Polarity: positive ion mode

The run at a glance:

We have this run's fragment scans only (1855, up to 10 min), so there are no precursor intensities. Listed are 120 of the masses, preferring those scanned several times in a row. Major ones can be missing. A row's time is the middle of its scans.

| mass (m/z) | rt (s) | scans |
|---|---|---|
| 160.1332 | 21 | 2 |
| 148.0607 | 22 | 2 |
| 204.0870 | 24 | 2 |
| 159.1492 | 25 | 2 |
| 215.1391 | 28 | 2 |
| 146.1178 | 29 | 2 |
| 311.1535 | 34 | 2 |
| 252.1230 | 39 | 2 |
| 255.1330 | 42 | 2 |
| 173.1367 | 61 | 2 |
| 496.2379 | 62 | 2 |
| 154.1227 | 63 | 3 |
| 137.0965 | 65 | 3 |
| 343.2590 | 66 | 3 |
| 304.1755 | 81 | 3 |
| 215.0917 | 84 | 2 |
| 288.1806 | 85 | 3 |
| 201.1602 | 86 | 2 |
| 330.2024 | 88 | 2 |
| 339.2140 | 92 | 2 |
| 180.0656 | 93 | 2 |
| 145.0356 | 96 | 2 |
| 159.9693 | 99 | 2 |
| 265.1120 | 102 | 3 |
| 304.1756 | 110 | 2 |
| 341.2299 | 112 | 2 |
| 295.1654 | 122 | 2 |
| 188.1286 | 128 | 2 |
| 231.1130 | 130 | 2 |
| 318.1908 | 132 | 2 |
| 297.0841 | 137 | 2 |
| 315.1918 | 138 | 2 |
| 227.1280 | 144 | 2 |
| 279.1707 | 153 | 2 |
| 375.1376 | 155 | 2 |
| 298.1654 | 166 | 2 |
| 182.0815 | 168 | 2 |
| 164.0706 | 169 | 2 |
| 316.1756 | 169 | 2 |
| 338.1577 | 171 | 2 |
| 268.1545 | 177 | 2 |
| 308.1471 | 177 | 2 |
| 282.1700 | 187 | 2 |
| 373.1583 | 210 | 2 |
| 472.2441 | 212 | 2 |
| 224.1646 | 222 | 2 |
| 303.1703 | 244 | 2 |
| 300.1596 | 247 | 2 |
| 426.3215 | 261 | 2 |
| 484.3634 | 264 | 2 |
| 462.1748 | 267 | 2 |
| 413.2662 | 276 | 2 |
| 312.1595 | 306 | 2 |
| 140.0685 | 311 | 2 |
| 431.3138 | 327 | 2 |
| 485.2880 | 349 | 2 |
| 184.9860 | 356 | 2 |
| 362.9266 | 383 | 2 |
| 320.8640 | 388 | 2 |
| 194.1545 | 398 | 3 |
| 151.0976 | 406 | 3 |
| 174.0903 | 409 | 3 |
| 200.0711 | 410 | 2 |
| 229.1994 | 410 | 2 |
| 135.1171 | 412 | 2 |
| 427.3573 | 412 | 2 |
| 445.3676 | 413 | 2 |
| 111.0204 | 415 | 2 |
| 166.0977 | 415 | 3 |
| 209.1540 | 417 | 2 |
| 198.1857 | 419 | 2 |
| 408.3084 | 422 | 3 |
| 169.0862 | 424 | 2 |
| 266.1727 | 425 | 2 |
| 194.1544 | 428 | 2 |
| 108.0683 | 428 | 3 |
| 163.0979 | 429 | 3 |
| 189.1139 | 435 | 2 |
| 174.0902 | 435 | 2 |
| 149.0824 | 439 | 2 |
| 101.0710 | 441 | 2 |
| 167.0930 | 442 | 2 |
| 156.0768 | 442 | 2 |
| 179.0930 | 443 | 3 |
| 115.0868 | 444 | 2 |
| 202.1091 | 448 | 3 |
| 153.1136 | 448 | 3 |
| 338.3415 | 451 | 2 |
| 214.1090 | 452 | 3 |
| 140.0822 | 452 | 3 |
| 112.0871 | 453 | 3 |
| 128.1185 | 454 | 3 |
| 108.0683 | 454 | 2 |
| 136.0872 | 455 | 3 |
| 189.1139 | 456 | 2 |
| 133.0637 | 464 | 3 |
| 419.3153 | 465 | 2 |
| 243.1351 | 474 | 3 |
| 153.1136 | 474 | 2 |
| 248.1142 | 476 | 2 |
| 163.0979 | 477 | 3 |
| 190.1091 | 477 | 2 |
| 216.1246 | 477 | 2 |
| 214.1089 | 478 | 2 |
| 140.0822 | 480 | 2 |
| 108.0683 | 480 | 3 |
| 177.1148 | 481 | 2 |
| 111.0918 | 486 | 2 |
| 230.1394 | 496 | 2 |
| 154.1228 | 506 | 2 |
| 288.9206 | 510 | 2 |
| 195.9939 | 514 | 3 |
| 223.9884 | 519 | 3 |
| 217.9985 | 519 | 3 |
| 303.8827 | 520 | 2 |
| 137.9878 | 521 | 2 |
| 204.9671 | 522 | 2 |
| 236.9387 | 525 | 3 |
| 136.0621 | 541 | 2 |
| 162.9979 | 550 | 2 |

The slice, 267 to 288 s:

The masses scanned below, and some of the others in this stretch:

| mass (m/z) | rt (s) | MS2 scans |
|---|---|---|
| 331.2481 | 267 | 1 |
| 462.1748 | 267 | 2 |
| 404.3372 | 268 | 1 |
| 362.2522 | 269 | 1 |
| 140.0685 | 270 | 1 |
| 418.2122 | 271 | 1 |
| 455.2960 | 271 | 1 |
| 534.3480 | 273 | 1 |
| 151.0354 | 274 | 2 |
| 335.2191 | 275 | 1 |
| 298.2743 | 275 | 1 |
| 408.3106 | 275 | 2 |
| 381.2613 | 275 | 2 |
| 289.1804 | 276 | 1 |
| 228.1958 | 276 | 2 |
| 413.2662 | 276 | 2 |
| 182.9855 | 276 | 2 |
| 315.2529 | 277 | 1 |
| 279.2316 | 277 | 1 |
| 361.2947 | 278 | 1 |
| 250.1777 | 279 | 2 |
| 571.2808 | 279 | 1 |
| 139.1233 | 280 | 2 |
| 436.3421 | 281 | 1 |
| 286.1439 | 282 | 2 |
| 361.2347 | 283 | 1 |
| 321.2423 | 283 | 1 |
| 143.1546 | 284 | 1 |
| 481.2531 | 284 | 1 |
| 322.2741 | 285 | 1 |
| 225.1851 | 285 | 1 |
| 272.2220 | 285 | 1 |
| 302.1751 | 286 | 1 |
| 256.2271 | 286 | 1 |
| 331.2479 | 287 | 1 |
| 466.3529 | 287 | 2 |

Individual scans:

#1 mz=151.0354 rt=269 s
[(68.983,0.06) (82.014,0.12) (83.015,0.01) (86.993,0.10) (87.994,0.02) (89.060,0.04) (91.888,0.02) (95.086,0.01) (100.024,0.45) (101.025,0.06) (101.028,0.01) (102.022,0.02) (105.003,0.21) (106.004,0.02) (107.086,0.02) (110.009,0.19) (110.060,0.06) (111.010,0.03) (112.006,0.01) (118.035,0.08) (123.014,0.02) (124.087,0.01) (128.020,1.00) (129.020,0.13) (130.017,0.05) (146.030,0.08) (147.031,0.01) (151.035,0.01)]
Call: Probably not a sample metabolite as such: magnesium adduct ion, MgC5H7N2O2+.

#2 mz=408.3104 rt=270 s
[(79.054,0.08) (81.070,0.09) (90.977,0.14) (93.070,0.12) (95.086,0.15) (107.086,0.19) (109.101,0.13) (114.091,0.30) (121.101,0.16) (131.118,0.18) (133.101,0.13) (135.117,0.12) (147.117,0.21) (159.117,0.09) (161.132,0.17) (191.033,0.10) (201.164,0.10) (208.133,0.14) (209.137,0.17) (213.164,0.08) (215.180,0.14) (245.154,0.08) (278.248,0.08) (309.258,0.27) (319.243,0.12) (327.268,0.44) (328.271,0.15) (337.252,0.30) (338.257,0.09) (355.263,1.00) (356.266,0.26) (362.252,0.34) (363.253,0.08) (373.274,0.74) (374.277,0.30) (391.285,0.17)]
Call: Composition C24H42NO4+; not identified further. Class: Steroids and steroid derivatives.
Annotated peaks: m/z 391.285 C24H39O4+; m/z 373.274 C24H37O3+; m/z 355.263 C24H35O2+; m/z 337.252 C24H33O+; m/z 327.268 C23H35O+; m/z 319.243 C24H31+; m/z 309.258 C23H33+; m/z 278.248 C18H32NO+; m/z 215.180 C16H23+; m/z 213.164 C16H21+; m/z 208.133 C12H18NO2+; m/z 201.164 C15H21+; m/z 161.132 C12H17+; m/z 159.117 C12H15+; m/z 147.117 C11H15+; m/z 135.117 C10H15+; m/z 133.101 C10H13+; m/z 121.101 C9H13+; m/z 109.101 C8H13+; m/z 107.086 C8H11+; m/z 95.086 C7H11+; m/z 93.070 C7H9+; m/z 81.070 C6H9+; m/z 79.054 C6H7+

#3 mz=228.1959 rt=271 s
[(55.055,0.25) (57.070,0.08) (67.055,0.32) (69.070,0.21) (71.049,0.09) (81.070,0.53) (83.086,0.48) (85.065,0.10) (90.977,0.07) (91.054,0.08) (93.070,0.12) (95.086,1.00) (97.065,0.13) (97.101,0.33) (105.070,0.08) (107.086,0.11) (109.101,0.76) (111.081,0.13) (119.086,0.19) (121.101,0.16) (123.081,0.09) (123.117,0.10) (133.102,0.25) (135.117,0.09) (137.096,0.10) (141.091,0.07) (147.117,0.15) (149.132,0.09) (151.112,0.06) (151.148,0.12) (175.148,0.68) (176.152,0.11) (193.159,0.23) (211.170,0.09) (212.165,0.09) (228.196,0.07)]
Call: Composition C13H26NO2+; not identified further. Class: Fatty Acyls.
Annotated peaks: m/z 228.196 precursor; m/z 212.165 C12H22NO2+; m/z 211.170 C13H23O2+; m/z 193.159 C13H21O+; m/z 175.148 C13H19+; m/z 151.148 C11H19+; m/z 151.112 C10H15O+; m/z 149.132 C11H17+; m/z 147.117 C11H15+; m/z 141.091 C8H13O2+; m/z 135.117 C10H15+; m/z 133.102 C10H13+; m/z 123.117 C9H15+; m/z 123.081 C8H11O+; m/z 121.101 C9H13+; m/z 119.086 C9H11+; m/z 111.081 C7H11O+; m/z 109.101 C8H13+; m/z 107.086 C8H11+; m/z 105.070 C8H9+; m/z 97.101 C7H13+; m/z 97.065 C6H9O+; m/z 95.086 C7H11+; m/z 93.070 C7H9+; m/z 91.054 C7H7+; m/z 85.065 C5H9O+; m/z 83.086 C6H11+; m/z 81.070 C6H9+; m/z 71.049 C4H7O+; m/z 69.070 C5H9+; m/z 67.055 C5H7+; m/z 57.070 C4H9+; m/z 55.055 C4H7+

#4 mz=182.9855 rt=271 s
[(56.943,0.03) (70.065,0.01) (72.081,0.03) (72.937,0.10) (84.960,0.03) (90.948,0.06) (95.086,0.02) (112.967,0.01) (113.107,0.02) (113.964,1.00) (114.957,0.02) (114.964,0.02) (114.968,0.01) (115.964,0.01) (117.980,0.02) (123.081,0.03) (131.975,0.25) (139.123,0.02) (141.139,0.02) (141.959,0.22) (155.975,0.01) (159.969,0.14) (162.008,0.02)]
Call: Likely inorganic or metal-containing ion.

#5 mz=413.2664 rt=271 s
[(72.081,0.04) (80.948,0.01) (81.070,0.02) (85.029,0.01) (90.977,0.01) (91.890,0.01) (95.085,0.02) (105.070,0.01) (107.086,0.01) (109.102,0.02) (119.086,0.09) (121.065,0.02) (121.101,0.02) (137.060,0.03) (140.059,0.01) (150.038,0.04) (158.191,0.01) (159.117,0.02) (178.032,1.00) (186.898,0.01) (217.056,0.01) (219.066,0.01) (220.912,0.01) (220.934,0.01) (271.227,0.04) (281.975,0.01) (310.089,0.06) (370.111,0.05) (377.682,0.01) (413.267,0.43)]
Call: Ion formula probably C24H38NaO4+. This scan alone may not settle the call. Much of the strong signal is not assigned to this ion.

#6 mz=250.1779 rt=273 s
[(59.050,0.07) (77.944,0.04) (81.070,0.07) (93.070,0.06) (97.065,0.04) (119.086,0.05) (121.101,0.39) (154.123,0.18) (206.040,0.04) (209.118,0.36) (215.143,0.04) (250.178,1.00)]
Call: [M+Na]+ of C13H25NO2; a weak lead is 13-aminotridec-8-enoic acid, NCCCCC=CCCCCCCC(=O)O or something close to it. This ion alone may not settle the call.
Annotated peaks: m/z 250.178 precursor; m/z 154.123 C9H16NO+; m/z 121.101 C9H13+; m/z 119.086 C9H11+; m/z 97.065 C6H9O+; m/z 93.070 C7H9+; m/z 81.070 C6H9+; m/z 59.050 C3H7O+

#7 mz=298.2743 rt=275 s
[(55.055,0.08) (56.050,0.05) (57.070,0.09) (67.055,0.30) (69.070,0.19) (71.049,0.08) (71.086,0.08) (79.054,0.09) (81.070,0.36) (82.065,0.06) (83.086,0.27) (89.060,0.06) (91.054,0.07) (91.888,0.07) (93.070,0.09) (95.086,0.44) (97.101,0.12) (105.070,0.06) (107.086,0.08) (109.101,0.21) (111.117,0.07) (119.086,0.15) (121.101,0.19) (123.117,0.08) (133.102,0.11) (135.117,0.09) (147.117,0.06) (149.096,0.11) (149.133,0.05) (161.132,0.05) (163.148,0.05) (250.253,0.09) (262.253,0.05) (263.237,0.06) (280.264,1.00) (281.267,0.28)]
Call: A weak lead: SPB 18:2;O2, C18H35NO2, [M+H]+.
Annotated peaks: m/z 280.264 C18H34NO+; m/z 263.237 C18H31O+; m/z 262.253 C18H32N+; m/z 250.253 C17H32N+; m/z 163.148 C12H19+; m/z 161.132 C12H17+; m/z 149.133 C11H17+; m/z 149.096 C10H13O+; m/z 147.117 C11H15+; m/z 135.117 C10H15+; m/z 133.102 C10H13+; m/z 123.117 C9H15+; m/z 121.101 C9H13+; m/z 119.086 C9H11+; m/z 111.117 C8H15+; m/z 109.101 C8H13+; m/z 107.086 C8H11+; m/z 105.070 C8H9+; m/z 97.101 C7H13+; m/z 95.086 C7H11+; m/z 93.070 C7H9+; m/z 91.054 C7H7+; m/z 83.086 C6H11+; m/z 82.065 C5H8N+; m/z 81.070 C6H9+; m/z 79.054 C6H7+; m/z 71.086 C5H11+; m/z 71.049 C4H7O+; m/z 69.070 C5H9+; m/z 67.055 C5H7+; m/z 57.070 C4H9+; m/z 56.050 C3H6N+; m/z 55.055 C4H7+

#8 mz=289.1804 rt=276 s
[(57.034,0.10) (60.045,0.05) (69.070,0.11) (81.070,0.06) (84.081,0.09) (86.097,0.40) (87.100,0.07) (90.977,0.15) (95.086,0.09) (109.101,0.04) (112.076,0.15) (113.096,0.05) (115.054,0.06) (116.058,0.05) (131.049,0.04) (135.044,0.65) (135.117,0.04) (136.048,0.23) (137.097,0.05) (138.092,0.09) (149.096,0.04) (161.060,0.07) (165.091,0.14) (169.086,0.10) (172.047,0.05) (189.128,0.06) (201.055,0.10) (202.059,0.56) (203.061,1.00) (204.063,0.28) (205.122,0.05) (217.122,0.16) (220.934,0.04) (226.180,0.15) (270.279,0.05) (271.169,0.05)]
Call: By mass alone: 165.091 C10H13O2+, 138.092 C8H12NO+, 137.097 C9H13O+, 115.054 C9H7+, 113.096 C7H13O+, 112.076 C6H10NO+, 95.086 C7H11+, 86.097 C5H12N+, 84.081 C5H10N+, 81.070 C6H9+, 69.070 C5H9+, 60.045 C2H6NO+, 57.034 C3H5O+. No formula scored well. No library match.

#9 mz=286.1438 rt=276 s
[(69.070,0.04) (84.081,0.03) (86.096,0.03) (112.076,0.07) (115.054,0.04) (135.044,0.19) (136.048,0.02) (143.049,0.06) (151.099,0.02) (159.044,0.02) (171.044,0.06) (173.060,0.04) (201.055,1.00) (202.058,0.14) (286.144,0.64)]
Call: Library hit: Piperine; C17H19NO3; [M+H]+; O=C(C=CC=Cc1ccc2c(c1)OCO2)N1CCCCC1. (Alkaloids and derivatives).
Annotated peaks: m/z 286.144 precursor; m/z 201.055 C12H9O3+ (*C(=O)C=CC=Cc1ccc2c(c1)OCO2); m/z 173.060 C11H9O2+ (*C=CC=Cc1ccc2c(c1)OCO2); m/z 171.044 C11H7O2+; m/z 159.044 C10H7O2+; m/z 143.049 C10H7O+; m/z 135.044 C8H7O2+; m/z 115.054 C9H7+; m/z 112.076 C6H10NO+ (*C(=O)N1CCCCC1); m/z 86.096 C5H12N+ (*N1CCCCC1); m/z 84.081 C5H10N+ tetrahydropyridinium (piperidine type); m/z 69.070 C5H9+

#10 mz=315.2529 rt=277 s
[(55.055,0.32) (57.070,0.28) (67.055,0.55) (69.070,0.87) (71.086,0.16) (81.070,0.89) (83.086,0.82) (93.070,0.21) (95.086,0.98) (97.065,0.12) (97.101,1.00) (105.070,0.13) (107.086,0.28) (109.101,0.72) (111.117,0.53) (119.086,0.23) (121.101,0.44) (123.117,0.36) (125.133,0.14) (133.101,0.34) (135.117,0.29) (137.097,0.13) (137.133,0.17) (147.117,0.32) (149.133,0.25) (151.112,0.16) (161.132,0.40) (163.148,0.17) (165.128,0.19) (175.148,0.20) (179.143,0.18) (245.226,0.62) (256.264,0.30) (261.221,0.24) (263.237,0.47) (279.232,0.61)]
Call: Composition C18H35O4+; not identified further.
Annotated peaks: m/z 279.232 C18H31O2+; m/z 261.221 C18H29O+; m/z 165.128 C11H17O+; m/z 163.148 C12H19+; m/z 161.132 C12H17+; m/z 151.112 C10H15O+; m/z 149.133 C11H17+; m/z 147.117 C11H15+; m/z 137.133 C10H17+; m/z 137.097 C9H13O+; m/z 135.117 C10H15+; m/z 133.101 C10H13+; m/z 125.133 C9H17+; m/z 123.117 C9H15+; m/z 121.101 C9H13+; m/z 119.086 C9H11+; m/z 111.117 C8H15+; m/z 109.101 C8H13+; m/z 107.086 C8H11+; m/z 105.070 C8H9+; m/z 97.101 C7H13+; m/z 97.065 C6H9O+; m/z 95.086 C7H11+; m/z 93.070 C7H9+; m/z 83.086 C6H11+; m/z 81.070 C6H9+; m/z 71.086 C5H11+; m/z 69.070 C5H9+; m/z 67.055 C5H7+; m/z 57.070 C4H9+; m/z 55.055 C4H7+

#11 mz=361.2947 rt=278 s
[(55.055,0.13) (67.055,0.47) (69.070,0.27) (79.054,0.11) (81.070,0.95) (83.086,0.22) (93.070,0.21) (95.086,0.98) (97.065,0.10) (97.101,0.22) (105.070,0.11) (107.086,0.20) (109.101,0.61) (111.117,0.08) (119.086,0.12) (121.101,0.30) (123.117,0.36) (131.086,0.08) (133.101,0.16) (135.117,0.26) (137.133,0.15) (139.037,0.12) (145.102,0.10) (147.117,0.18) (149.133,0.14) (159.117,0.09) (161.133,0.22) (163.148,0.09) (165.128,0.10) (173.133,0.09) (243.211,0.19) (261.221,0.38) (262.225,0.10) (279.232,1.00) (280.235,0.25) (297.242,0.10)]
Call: C20H41O5+; most likely C20H40O5 as [M+H]+. No structure assigned. Class: Fatty Acyls.
Annotated peaks: m/z 297.242 C18H33O3+; m/z 279.232 C18H31O2+; m/z 261.221 C18H29O+; m/z 243.211 C18H27+; m/z 173.133 C13H17+; m/z 165.128 C11H17O+; m/z 163.148 C12H19+; m/z 161.133 C12H17+; m/z 159.117 C12H15+; m/z 149.133 C11H17+; m/z 147.117 C11H15+; m/z 145.102 C11H13+; m/z 137.133 C10H17+; m/z 135.117 C10H15+; m/z 133.101 C10H13+; m/z 131.086 C10H11+; m/z 123.117 C9H15+; m/z 121.101 C9H13+; m/z 119.086 C9H11+; m/z 111.117 C8H15+; m/z 109.101 C8H13+; m/z 107.086 C8H11+; m/z 105.070 C8H9+; m/z 97.101 C7H13+; m/z 97.065 C6H9O+; m/z 95.086 C7H11+; m/z 93.070 C7H9+; m/z 83.086 C6H11+; m/z 81.070 C6H9+; m/z 79.054 C6H7+; m/z 69.070 C5H9+; m/z 67.055 C5H7+; m/z 55.055 C4H7+

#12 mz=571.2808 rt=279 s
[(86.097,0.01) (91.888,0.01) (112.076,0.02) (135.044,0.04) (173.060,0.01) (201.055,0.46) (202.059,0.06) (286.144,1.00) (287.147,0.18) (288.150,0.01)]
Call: Appears at about the same time as scan 9, and together they fit one molecule, C17H19NO3, as [M+H]+ there and [2M+H]+ here. That would make the ion C34H39N2O6+.
Annotated peaks: m/z 286.144 C17H20NO3+; m/z 201.055 C12H9O3+; m/z 135.044 C8H7O2+

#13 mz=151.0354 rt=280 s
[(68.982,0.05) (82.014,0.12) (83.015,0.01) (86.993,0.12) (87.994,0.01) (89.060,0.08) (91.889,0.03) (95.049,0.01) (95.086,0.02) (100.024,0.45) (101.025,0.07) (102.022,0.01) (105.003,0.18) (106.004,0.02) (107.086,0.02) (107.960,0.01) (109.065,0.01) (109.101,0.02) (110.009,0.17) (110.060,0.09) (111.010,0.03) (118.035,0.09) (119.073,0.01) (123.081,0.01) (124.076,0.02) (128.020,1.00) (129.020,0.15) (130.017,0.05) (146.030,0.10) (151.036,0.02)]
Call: Probably not a sample metabolite as such: magnesium adduct ion, MgC5H7N2O2+.

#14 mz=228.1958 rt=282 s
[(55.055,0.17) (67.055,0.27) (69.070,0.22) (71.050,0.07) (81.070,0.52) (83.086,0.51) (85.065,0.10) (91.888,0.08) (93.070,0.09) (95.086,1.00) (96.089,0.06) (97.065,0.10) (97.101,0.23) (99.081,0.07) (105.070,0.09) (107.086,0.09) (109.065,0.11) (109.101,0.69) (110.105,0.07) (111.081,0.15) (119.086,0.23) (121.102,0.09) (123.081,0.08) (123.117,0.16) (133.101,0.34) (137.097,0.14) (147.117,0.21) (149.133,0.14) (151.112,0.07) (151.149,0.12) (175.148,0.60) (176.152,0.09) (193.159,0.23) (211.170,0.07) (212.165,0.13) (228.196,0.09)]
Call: Composition C13H26NO2+; not identified further.
Annotated peaks: m/z 228.196 precursor; m/z 212.165 C12H22NO2+; m/z 211.170 C13H23O2+; m/z 193.159 C13H21O+; m/z 175.148 C13H19+; m/z 151.149 C11H19+; m/z 151.112 C10H15O+; m/z 149.133 C11H17+; m/z 147.117 C11H15+; m/z 133.101 C10H13+; m/z 123.117 C9H15+; m/z 123.081 C8H11O+; m/z 121.102 C9H13+; m/z 119.086 C9H11+; m/z 111.081 C7H11O+; m/z 109.101 C8H13+; m/z 109.065 C7H9O+; m/z 107.086 C8H11+; m/z 105.070 C8H9+; m/z 99.081 C6H11O+; m/z 97.101 C7H13+; m/z 97.065 C6H9O+; m/z 95.086 C7H11+; m/z 93.070 C7H9+; m/z 85.065 C5H9O+; m/z 83.086 C6H11+; m/z 81.070 C6H9+; m/z 71.050 C4H7O+; m/z 69.070 C5H9+; m/z 67.055 C5H7+; m/z 55.055 C4H7+

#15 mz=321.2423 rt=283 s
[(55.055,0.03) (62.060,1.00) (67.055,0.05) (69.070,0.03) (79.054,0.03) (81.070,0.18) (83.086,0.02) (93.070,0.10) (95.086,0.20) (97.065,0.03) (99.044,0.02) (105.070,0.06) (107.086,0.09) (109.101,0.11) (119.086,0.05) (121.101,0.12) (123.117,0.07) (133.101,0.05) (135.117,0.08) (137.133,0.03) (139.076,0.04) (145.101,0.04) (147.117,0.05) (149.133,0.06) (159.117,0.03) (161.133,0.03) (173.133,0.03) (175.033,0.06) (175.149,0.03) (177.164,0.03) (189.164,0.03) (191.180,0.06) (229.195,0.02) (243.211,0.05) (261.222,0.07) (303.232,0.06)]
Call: Composition C20H33O3+; not identified further. This scan alone may not settle the call. Much of the strong signal is not assigned to this ion.

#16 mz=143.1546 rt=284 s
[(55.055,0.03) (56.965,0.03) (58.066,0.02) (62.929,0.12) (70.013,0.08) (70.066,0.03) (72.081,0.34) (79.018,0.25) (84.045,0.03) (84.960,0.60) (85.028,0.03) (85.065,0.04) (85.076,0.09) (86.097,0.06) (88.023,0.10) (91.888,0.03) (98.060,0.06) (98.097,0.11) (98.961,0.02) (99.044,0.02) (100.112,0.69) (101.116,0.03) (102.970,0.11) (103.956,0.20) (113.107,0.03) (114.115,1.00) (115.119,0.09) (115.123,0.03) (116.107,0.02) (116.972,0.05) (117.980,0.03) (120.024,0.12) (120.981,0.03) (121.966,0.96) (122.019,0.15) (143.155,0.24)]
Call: C8H19N2+; most likely C8H18N2 as [M+H]+. No structure assigned. Much of the strong signal is not assigned to this ion.

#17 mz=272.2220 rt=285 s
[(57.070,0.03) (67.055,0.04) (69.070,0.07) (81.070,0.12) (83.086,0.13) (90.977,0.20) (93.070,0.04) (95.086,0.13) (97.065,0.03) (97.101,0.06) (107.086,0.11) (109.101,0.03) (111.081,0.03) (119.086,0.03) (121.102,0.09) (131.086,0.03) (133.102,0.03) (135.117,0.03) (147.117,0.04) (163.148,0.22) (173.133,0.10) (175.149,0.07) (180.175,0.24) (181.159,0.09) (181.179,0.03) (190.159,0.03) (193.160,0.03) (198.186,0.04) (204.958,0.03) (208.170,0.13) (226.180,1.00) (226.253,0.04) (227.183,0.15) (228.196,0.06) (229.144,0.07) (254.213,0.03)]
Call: C15H30NO3+; most likely C15H29NO3 as [M+H]+. No structure assigned.
Annotated peaks: m/z 228.196 C13H26NO2+; m/z 226.180 C13H24NO2+; m/z 208.170 C13H22NO+; m/z 198.186 C12H24NO+; m/z 181.159 C12H21O+; m/z 180.175 C12H22N+; m/z 175.149 C13H19+; m/z 173.133 C13H17+; m/z 163.148 C12H19+; m/z 121.102 C9H13+; m/z 107.086 C8H11+; m/z 97.101 C7H13+; m/z 95.086 C7H11+; m/z 93.070 C7H9+; m/z 83.086 C6H11+; m/z 81.070 C6H9+; m/z 69.070 C5H9+

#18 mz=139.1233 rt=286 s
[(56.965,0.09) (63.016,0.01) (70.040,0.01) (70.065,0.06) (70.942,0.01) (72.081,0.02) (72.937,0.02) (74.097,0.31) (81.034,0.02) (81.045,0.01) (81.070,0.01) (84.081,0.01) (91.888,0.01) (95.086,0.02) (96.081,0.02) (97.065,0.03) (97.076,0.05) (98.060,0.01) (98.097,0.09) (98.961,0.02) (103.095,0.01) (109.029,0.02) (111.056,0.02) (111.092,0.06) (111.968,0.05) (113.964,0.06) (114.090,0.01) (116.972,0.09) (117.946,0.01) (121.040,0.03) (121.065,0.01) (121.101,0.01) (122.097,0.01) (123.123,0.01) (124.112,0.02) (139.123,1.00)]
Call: Ion formula probably C8H15N2+. This scan alone may not settle the call.
Annotated peaks: m/z 139.123 precursor; m/z 111.092 C6H11N2+; m/z 98.097 C6H12N+; m/z 97.076 C5H9N2+; m/z 96.081 C6H10N+; m/z 95.086 C7H11+; m/z 74.097 C4H12N+; m/z 72.081 C4H10N+; m/z 70.065 C4H8N+

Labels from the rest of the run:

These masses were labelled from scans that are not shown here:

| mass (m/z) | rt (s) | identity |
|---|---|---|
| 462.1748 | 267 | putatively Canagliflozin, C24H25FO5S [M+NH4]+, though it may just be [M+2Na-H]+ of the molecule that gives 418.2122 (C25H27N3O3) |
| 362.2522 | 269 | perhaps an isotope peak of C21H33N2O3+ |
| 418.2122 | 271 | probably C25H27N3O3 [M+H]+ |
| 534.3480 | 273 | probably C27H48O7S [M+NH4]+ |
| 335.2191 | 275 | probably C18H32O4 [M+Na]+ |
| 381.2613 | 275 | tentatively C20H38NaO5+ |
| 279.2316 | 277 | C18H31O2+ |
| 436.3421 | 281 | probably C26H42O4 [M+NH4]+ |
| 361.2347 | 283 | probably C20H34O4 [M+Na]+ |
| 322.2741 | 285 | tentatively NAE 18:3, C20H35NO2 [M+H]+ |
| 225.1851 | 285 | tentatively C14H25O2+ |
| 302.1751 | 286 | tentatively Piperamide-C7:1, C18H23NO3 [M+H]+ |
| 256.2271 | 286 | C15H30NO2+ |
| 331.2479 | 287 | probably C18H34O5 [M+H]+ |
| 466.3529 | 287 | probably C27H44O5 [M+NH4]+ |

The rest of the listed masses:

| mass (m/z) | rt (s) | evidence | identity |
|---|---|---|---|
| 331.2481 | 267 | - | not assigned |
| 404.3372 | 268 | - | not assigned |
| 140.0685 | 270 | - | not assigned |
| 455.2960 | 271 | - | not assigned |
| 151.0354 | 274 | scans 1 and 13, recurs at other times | probably a magnesium adduct ion (perhaps background, or a peak's tail) |
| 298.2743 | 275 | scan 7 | tentatively SPB 18:2;O2, C18H35NO2 [M+H]+ |
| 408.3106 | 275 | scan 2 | C24H42NO4+ |
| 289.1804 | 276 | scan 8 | not assigned |
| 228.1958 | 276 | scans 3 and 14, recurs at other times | C13H26NO2+ (perhaps background, or a peak's tail) |
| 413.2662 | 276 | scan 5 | tentatively C24H38NaO4+ (the spectrum may be mixed) |
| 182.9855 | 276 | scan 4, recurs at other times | probably an inorganic or metal-containing ion (perhaps background, or a peak's tail) |
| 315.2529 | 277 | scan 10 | C18H35O4+ |
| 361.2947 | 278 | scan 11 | probably C20H40O5 [M+H]+ |
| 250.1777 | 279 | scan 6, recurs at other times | tentatively 13-aminotridec-8-enoic acid or an isomer, C13H25NO2 [M+Na]+ (perhaps background, or a peak's tail) |
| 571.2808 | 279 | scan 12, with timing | probably [2M+H]+ of the molecule that gives 286.1439 (putatively Piperine) |
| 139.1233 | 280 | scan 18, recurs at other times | tentatively C8H15N2+ (perhaps background, or a peak's tail) |
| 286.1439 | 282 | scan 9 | putatively Piperine, C17H19NO3 [M+H]+ |
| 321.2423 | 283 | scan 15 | probably C20H33O3+ (the spectrum may be mixed) |
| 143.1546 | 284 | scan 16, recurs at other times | probably C8H18N2 [M+H]+ (the spectrum may be mixed) (perhaps background, or a peak's tail) |
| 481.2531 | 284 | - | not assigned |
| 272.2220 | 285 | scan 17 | probably C15H29NO3 [M+H]+ |

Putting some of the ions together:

- At 282 s, 2 masses probably come from one molecule, putatively Piperine (C17H19NO3): 286.1439 [M+H]+ and 571.2808 [2M+H]+.